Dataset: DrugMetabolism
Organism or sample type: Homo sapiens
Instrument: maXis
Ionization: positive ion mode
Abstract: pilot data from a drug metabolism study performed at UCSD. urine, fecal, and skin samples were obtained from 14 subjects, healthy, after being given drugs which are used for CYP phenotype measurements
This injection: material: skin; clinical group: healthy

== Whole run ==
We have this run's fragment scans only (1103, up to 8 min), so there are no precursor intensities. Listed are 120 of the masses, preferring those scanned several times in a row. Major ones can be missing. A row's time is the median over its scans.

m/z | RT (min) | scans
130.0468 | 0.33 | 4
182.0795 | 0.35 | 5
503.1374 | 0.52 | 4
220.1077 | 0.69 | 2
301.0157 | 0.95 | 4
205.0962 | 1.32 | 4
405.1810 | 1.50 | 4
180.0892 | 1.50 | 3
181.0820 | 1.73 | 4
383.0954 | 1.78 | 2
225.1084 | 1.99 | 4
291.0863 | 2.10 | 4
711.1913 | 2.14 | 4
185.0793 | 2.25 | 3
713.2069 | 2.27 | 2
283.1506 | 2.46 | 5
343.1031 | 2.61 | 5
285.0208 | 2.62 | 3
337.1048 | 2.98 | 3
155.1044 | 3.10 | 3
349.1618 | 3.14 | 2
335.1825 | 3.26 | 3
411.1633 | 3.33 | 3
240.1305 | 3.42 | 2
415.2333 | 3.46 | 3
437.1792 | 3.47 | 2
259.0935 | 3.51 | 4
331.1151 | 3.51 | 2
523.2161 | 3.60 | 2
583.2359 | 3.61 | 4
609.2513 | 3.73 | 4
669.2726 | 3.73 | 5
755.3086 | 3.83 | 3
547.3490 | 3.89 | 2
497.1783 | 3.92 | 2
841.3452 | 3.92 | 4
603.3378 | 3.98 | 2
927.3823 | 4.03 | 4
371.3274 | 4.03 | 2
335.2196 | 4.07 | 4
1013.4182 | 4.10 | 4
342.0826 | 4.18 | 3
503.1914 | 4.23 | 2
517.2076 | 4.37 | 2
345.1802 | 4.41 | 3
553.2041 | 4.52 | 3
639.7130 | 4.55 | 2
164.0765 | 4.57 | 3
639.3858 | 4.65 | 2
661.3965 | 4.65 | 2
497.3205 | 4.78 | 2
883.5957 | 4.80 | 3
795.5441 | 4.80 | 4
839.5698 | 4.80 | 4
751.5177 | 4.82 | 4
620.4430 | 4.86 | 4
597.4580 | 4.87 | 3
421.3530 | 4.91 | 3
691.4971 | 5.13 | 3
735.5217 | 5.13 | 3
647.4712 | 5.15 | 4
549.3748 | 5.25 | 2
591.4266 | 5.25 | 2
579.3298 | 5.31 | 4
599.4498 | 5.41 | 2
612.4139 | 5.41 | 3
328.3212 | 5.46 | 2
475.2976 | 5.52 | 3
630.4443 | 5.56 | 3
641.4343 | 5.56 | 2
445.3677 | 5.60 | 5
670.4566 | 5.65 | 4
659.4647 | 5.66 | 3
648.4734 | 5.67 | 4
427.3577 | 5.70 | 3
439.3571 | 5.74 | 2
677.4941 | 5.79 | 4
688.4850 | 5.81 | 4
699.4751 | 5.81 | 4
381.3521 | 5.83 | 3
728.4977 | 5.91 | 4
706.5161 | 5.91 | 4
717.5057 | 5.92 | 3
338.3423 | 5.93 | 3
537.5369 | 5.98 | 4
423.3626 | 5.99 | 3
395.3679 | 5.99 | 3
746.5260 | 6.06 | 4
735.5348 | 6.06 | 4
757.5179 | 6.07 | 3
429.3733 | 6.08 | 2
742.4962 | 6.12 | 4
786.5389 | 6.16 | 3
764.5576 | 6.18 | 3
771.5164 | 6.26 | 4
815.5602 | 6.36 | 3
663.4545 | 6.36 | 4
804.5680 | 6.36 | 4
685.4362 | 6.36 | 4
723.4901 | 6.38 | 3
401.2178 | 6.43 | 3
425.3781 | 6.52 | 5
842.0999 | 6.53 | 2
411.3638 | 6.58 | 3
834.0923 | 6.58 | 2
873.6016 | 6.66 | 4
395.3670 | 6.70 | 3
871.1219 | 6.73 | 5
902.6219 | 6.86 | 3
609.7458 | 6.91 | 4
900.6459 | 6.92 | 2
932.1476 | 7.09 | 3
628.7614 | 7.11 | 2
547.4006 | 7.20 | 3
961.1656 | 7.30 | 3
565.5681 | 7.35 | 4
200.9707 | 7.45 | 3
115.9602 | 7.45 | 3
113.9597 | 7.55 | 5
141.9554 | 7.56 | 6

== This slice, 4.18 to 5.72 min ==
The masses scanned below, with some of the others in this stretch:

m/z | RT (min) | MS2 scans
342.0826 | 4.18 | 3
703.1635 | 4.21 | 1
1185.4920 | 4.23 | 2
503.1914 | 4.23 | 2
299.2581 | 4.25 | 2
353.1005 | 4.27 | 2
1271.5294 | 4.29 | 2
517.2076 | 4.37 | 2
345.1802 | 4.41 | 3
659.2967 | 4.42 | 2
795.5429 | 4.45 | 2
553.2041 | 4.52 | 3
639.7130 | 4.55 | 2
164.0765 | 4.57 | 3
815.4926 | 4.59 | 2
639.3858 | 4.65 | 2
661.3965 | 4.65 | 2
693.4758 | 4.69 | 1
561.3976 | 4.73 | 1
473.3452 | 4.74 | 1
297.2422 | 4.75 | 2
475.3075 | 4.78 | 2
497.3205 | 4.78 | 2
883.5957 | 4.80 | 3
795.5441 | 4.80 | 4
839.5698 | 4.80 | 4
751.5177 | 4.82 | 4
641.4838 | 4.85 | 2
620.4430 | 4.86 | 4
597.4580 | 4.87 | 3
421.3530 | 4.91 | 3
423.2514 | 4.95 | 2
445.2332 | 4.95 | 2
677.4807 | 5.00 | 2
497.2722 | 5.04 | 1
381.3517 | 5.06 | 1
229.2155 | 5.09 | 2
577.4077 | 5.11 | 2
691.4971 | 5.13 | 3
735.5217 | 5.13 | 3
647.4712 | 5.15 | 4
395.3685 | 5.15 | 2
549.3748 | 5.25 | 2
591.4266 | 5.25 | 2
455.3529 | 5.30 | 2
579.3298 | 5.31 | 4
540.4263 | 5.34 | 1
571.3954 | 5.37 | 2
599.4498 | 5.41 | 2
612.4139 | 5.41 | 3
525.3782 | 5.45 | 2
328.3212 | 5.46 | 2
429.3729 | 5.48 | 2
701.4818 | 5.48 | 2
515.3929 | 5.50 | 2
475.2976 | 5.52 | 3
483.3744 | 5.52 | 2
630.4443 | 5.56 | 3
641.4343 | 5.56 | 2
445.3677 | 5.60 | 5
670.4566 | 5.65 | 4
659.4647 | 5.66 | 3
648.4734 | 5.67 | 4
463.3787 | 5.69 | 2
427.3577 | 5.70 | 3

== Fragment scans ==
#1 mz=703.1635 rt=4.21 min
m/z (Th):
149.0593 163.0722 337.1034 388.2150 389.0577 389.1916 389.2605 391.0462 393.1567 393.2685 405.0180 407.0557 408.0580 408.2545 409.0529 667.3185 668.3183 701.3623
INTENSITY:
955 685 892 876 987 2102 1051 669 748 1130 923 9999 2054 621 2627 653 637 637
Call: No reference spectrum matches. Tentative formulas, best first: C28H35N2O17S+ 0.15.

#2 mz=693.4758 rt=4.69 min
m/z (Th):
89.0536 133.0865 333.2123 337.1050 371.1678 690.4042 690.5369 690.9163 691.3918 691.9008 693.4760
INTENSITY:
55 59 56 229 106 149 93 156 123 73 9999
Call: Ion formula probably C34H70NaO12+. A better scan would help confirm this.

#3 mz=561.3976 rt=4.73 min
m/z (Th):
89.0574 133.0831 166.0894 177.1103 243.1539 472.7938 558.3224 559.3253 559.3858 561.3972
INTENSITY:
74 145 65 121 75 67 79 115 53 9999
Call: Ion formula probably C28H58NaO9+. A better scan would help confirm this.

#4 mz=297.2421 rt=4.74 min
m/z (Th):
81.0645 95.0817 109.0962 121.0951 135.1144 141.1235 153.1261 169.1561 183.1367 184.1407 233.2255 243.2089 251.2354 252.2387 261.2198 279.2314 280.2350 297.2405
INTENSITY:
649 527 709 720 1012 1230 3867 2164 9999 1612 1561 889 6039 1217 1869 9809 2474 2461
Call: Likely formula C18H32O3 ([M+H]+, ion C18H33O3+). (p = 0.86)

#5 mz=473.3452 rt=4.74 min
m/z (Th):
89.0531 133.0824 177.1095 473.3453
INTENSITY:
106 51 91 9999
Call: Ion formula probably C26H49O7+. A better scan would help confirm this.

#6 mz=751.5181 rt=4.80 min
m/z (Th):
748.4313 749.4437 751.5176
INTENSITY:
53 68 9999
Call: Ion formula C37H76NaO13+; adduct and structure open. Another ion of the same compound would help confirm this.

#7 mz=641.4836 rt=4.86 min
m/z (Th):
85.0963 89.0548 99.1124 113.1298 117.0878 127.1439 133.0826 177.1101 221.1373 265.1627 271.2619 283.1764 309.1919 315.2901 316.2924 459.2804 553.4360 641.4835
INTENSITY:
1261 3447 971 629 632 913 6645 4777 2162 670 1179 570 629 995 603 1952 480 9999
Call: Ion formula C33H69O11+; adduct and structure open.

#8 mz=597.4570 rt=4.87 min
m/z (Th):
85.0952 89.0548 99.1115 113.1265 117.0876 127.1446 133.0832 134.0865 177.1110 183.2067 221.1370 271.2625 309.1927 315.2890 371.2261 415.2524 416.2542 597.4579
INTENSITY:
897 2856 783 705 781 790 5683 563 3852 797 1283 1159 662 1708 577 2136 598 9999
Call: Likely formula C31H64O10 ([M+H]+, ion C31H65O10+).

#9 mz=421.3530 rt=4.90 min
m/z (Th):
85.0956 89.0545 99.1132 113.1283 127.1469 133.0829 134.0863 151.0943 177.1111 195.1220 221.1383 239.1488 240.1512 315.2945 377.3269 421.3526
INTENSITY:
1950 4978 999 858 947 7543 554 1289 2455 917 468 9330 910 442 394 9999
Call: Ion formula C23H49O6+; adduct and structure open. A better scan would help confirm this.

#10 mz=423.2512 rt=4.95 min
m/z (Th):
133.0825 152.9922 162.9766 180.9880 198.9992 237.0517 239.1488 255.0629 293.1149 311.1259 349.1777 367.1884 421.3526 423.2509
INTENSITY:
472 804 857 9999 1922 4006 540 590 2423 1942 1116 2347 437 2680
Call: [M+H]+ of C20H39O7P, probably dibutyl 2-dibutoxyphosphorylbutanedioate, CCCCOC(=O)CC(C(=O)OCCCC)P(=O)(OCCCC)OCCCC. (p = 0.76).
Structure candidates for C20H39O7P [M+H]+, most likely first: dibutyl 2-dibutoxyphosphorylbutanedioate, CCCCOC(=O)CC(C(=O)OCCCC)P(=O)(OCCCC)OCCCC: 0.76; none of these: 0.24

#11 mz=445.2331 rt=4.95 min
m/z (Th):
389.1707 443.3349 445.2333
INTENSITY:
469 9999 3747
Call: Elutes with scan 10, and the two masses fit one molecule, C20H39O7P, as [M+H]+ there and [M+Na]+ here. That would make the ion C20H39NaO7P+.

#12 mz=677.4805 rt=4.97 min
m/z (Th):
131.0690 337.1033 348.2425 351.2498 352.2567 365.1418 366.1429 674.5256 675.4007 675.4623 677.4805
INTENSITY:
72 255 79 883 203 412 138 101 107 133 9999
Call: Ion formula probably C34H70NaO11+. Another ion of the same compound would help confirm this.

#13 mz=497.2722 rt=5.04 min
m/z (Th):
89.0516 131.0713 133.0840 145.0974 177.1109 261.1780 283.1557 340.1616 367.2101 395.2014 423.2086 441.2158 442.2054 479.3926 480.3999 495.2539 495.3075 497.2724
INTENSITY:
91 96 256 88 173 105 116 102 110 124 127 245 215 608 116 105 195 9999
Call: Ion formula C24H42NaO9+; adduct and structure open. Another ion of the same compound would help confirm this.

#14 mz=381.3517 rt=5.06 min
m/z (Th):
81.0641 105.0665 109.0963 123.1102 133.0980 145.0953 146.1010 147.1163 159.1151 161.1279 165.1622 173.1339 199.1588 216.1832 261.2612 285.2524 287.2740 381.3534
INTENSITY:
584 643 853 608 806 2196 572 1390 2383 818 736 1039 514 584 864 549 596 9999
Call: Ion formula probably C28H45+.

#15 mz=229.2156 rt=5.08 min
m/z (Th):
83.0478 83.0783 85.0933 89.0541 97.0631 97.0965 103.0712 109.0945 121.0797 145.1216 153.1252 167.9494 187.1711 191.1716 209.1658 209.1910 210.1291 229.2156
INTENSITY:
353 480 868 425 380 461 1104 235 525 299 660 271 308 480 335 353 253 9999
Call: Ion formula C14H29O2+; adduct and structure open. A better scan would help confirm this.

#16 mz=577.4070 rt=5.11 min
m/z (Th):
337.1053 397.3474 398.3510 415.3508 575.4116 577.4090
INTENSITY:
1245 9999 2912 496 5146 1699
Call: Ion formula probably C34H57O7+. A better scan would help confirm this. (p = 0.78).
Structure candidates for C34H56O7 [M+H]+, most likely first: CC1CCC2(CC3CC4C5CCC6CC(OC7OC(CO)C(O)C(O)C7O)CCC6(C)C5CCC4(C)C3C2C)OC1: 0.16; CC(C)C(C)CCC(C)C1CCC2C3CC=C4CC(OC5OC(CO)C(O)C(O)C5O)CCC4(C)C3C(=O)CC12C: 0.10; none of these: 0.74

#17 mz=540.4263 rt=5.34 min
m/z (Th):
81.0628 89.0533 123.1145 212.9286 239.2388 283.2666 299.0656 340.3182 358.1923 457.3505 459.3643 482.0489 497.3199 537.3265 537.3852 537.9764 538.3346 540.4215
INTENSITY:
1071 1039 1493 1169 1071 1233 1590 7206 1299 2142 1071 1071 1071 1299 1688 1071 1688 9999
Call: Ion formula probably C31H58NO6+.

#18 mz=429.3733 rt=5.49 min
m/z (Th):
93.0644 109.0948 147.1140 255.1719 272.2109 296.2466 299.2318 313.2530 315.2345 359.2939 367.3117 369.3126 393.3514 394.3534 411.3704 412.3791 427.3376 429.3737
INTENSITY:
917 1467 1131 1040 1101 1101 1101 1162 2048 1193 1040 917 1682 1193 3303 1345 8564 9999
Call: Ion formula C29H49O2+; adduct and structure open. A better scan would help confirm this.

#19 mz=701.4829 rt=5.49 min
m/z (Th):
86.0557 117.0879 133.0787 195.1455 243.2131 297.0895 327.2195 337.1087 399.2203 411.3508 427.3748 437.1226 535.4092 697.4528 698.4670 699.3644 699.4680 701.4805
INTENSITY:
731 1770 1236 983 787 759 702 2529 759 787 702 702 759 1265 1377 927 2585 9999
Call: Ion formula probably C36H70NaO11+. A better scan would help confirm this.

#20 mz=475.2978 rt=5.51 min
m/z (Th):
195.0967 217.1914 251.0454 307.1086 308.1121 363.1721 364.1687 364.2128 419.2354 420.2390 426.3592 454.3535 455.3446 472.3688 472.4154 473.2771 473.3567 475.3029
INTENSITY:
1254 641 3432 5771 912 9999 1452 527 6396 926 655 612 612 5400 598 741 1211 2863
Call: Tentatively bis(2,4-ditert-butylphenyl) hydrogen phosphate, CC(C)(C)c1ccc(OP(=O)(O)Oc2ccc(C(C)(C)C)cc2C(C)(C)C)c(C(C)(C)C)c1 (C28H43O4P, [M+H]+). (p = 0.55).
Structure candidates for C28H43O4P [M+H]+, most likely first: bis(2,4-ditert-butylphenyl) hydrogen phosphate, CC(C)(C)c1ccc(OP(=O)(O)Oc2ccc(C(C)(C)C)cc2C(C)(C)C)c(C(C)(C)C)c1: 0.55; bis(3,5-ditert-butylphenyl) hydrogen phosphate, CC(C)(C)c1cc(OP(=O)(O)Oc2cc(C(C)(C)C)cc(C(C)(C)C)c2)cc(C(C)(C)C)c1: 0.04; none of these: 0.41

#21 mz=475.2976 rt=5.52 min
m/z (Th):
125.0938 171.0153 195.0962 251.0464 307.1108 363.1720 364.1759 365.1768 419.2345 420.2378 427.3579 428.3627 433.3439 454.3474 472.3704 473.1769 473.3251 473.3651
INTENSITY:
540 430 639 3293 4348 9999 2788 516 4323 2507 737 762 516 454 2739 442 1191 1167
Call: Tentatively bis(2,4-ditert-butylphenyl) hydrogen phosphate, CC(C)(C)c1ccc(OP(=O)(O)Oc2ccc(C(C)(C)C)cc2C(C)(C)C)c(C(C)(C)C)c1 (C28H43O4P, [M+H]+). (p = 0.55).
Structure candidates for C28H43O4P [M+H]+, most likely first: bis(2,4-ditert-butylphenyl) hydrogen phosphate, CC(C)(C)c1ccc(OP(=O)(O)Oc2ccc(C(C)(C)C)cc2C(C)(C)C)c(C(C)(C)C)c1: 0.55; bis(3,5-ditert-butylphenyl) hydrogen phosphate, CC(C)(C)c1cc(OP(=O)(O)Oc2cc(C(C)(C)C)cc(C(C)(C)C)c2)cc(C(C)(C)C)c1: 0.04; none of these: 0.41

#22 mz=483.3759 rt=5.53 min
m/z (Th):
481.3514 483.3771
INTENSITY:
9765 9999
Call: Ion formula probably C30H52NaO3+. A better scan would help confirm this.

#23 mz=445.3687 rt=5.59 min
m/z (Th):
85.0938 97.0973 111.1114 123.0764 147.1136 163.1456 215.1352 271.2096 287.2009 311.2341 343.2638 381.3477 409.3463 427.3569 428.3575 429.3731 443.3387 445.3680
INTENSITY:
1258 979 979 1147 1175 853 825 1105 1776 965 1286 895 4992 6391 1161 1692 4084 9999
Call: Ion formula probably C29H49O3+.

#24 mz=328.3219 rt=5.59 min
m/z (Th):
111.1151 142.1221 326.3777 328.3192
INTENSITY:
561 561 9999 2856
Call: Ion formula probably C20H42NO2+. Much of the strong signal is not assigned to this ion.

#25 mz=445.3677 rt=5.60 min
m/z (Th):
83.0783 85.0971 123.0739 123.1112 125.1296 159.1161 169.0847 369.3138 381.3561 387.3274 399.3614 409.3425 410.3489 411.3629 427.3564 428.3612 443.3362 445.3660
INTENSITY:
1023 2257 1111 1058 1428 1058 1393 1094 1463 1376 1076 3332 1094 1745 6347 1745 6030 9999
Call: Ion formula probably C29H49O3+.

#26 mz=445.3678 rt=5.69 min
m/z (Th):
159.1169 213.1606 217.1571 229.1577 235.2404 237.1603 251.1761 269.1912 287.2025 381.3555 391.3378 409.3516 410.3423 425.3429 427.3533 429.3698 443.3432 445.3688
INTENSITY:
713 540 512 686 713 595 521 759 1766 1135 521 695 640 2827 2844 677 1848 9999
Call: Ion formula probably C29H49O3+.

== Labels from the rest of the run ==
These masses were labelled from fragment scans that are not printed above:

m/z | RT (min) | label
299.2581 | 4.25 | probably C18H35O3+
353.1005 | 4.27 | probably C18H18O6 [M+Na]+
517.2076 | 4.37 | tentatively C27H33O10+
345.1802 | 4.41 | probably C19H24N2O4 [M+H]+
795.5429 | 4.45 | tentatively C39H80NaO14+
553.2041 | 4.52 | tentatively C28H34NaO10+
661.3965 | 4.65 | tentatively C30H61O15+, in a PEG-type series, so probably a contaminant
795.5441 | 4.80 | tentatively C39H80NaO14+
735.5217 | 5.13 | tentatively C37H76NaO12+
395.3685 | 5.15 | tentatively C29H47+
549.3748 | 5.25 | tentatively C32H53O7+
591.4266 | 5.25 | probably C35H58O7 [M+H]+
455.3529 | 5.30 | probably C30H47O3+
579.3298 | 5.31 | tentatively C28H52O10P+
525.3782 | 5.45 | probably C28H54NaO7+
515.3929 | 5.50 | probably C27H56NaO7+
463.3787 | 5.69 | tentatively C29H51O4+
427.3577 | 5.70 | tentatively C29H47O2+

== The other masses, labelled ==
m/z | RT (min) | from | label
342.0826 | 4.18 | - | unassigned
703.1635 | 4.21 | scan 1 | unassigned
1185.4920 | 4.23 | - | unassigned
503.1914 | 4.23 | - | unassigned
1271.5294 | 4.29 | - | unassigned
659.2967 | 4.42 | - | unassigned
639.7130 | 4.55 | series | probably a PEG-type polymer or detergent, one of a series with steps of C2H4O
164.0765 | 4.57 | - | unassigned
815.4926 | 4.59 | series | probably a PEG-type polymer or detergent, one of a series with steps of C2H4O
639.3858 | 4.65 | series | probably a PEG-type polymer or detergent, one of a series with steps of C2H4O
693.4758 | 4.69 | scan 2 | tentatively C34H70NaO12+
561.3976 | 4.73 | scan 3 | tentatively C28H58NaO9+
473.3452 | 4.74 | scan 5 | tentatively C26H49O7+
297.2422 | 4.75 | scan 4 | probably C18H32O3 [M+H]+
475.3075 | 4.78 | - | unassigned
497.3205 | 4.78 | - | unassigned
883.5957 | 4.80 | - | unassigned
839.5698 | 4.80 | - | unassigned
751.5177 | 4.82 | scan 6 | probably C37H76NaO13+
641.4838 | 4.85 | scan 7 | probably C33H69O11+
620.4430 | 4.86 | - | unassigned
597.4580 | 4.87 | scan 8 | probably C31H64O10 [M+H]+
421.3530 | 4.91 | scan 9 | probably C23H49O6+
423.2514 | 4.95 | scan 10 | likely dibutyl 2-dibutoxyphosphorylbutanedioate, C20H39O7P [M+H]+, usually a lab contaminant
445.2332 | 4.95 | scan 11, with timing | probably [M+Na]+ of the molecule that gives 423.2514 (likely dibutyl 2-dibutoxyphosphorylbutanedioate), usually a lab contaminant
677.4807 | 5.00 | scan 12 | tentatively C34H70NaO11+
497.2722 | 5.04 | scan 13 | probably C24H42NaO9+
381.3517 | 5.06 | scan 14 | tentatively C28H45+
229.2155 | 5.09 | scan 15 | probably C14H29O2+
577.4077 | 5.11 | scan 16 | tentatively C34H57O7+
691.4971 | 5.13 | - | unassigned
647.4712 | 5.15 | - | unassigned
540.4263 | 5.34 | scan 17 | tentatively C31H58NO6+
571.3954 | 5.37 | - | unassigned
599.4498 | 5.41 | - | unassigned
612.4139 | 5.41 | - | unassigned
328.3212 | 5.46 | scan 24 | tentatively C20H42NO2+ (the spectrum may be mixed)
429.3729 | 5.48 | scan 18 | probably C29H49O2+
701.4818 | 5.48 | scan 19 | tentatively C36H70NaO11+
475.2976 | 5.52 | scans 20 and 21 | tentatively bis(2,4-ditert-butylphenyl) hydrogen phosphate, C28H43O4P [M+H]+, usually a lab contaminant
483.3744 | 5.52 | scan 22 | tentatively C30H52NaO3+
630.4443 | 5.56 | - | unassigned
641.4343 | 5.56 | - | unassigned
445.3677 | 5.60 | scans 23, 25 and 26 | tentatively C29H49O3+
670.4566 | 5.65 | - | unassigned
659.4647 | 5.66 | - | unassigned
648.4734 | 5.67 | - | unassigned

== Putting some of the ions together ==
- At 4.95 min, 2 masses probably come from one molecule, likely dibutyl 2-dibutoxyphosphorylbutanedioate (C20H39O7P), usually a lab contaminant: 423.2514 [M+H]+ and 445.2332 [M+Na]+.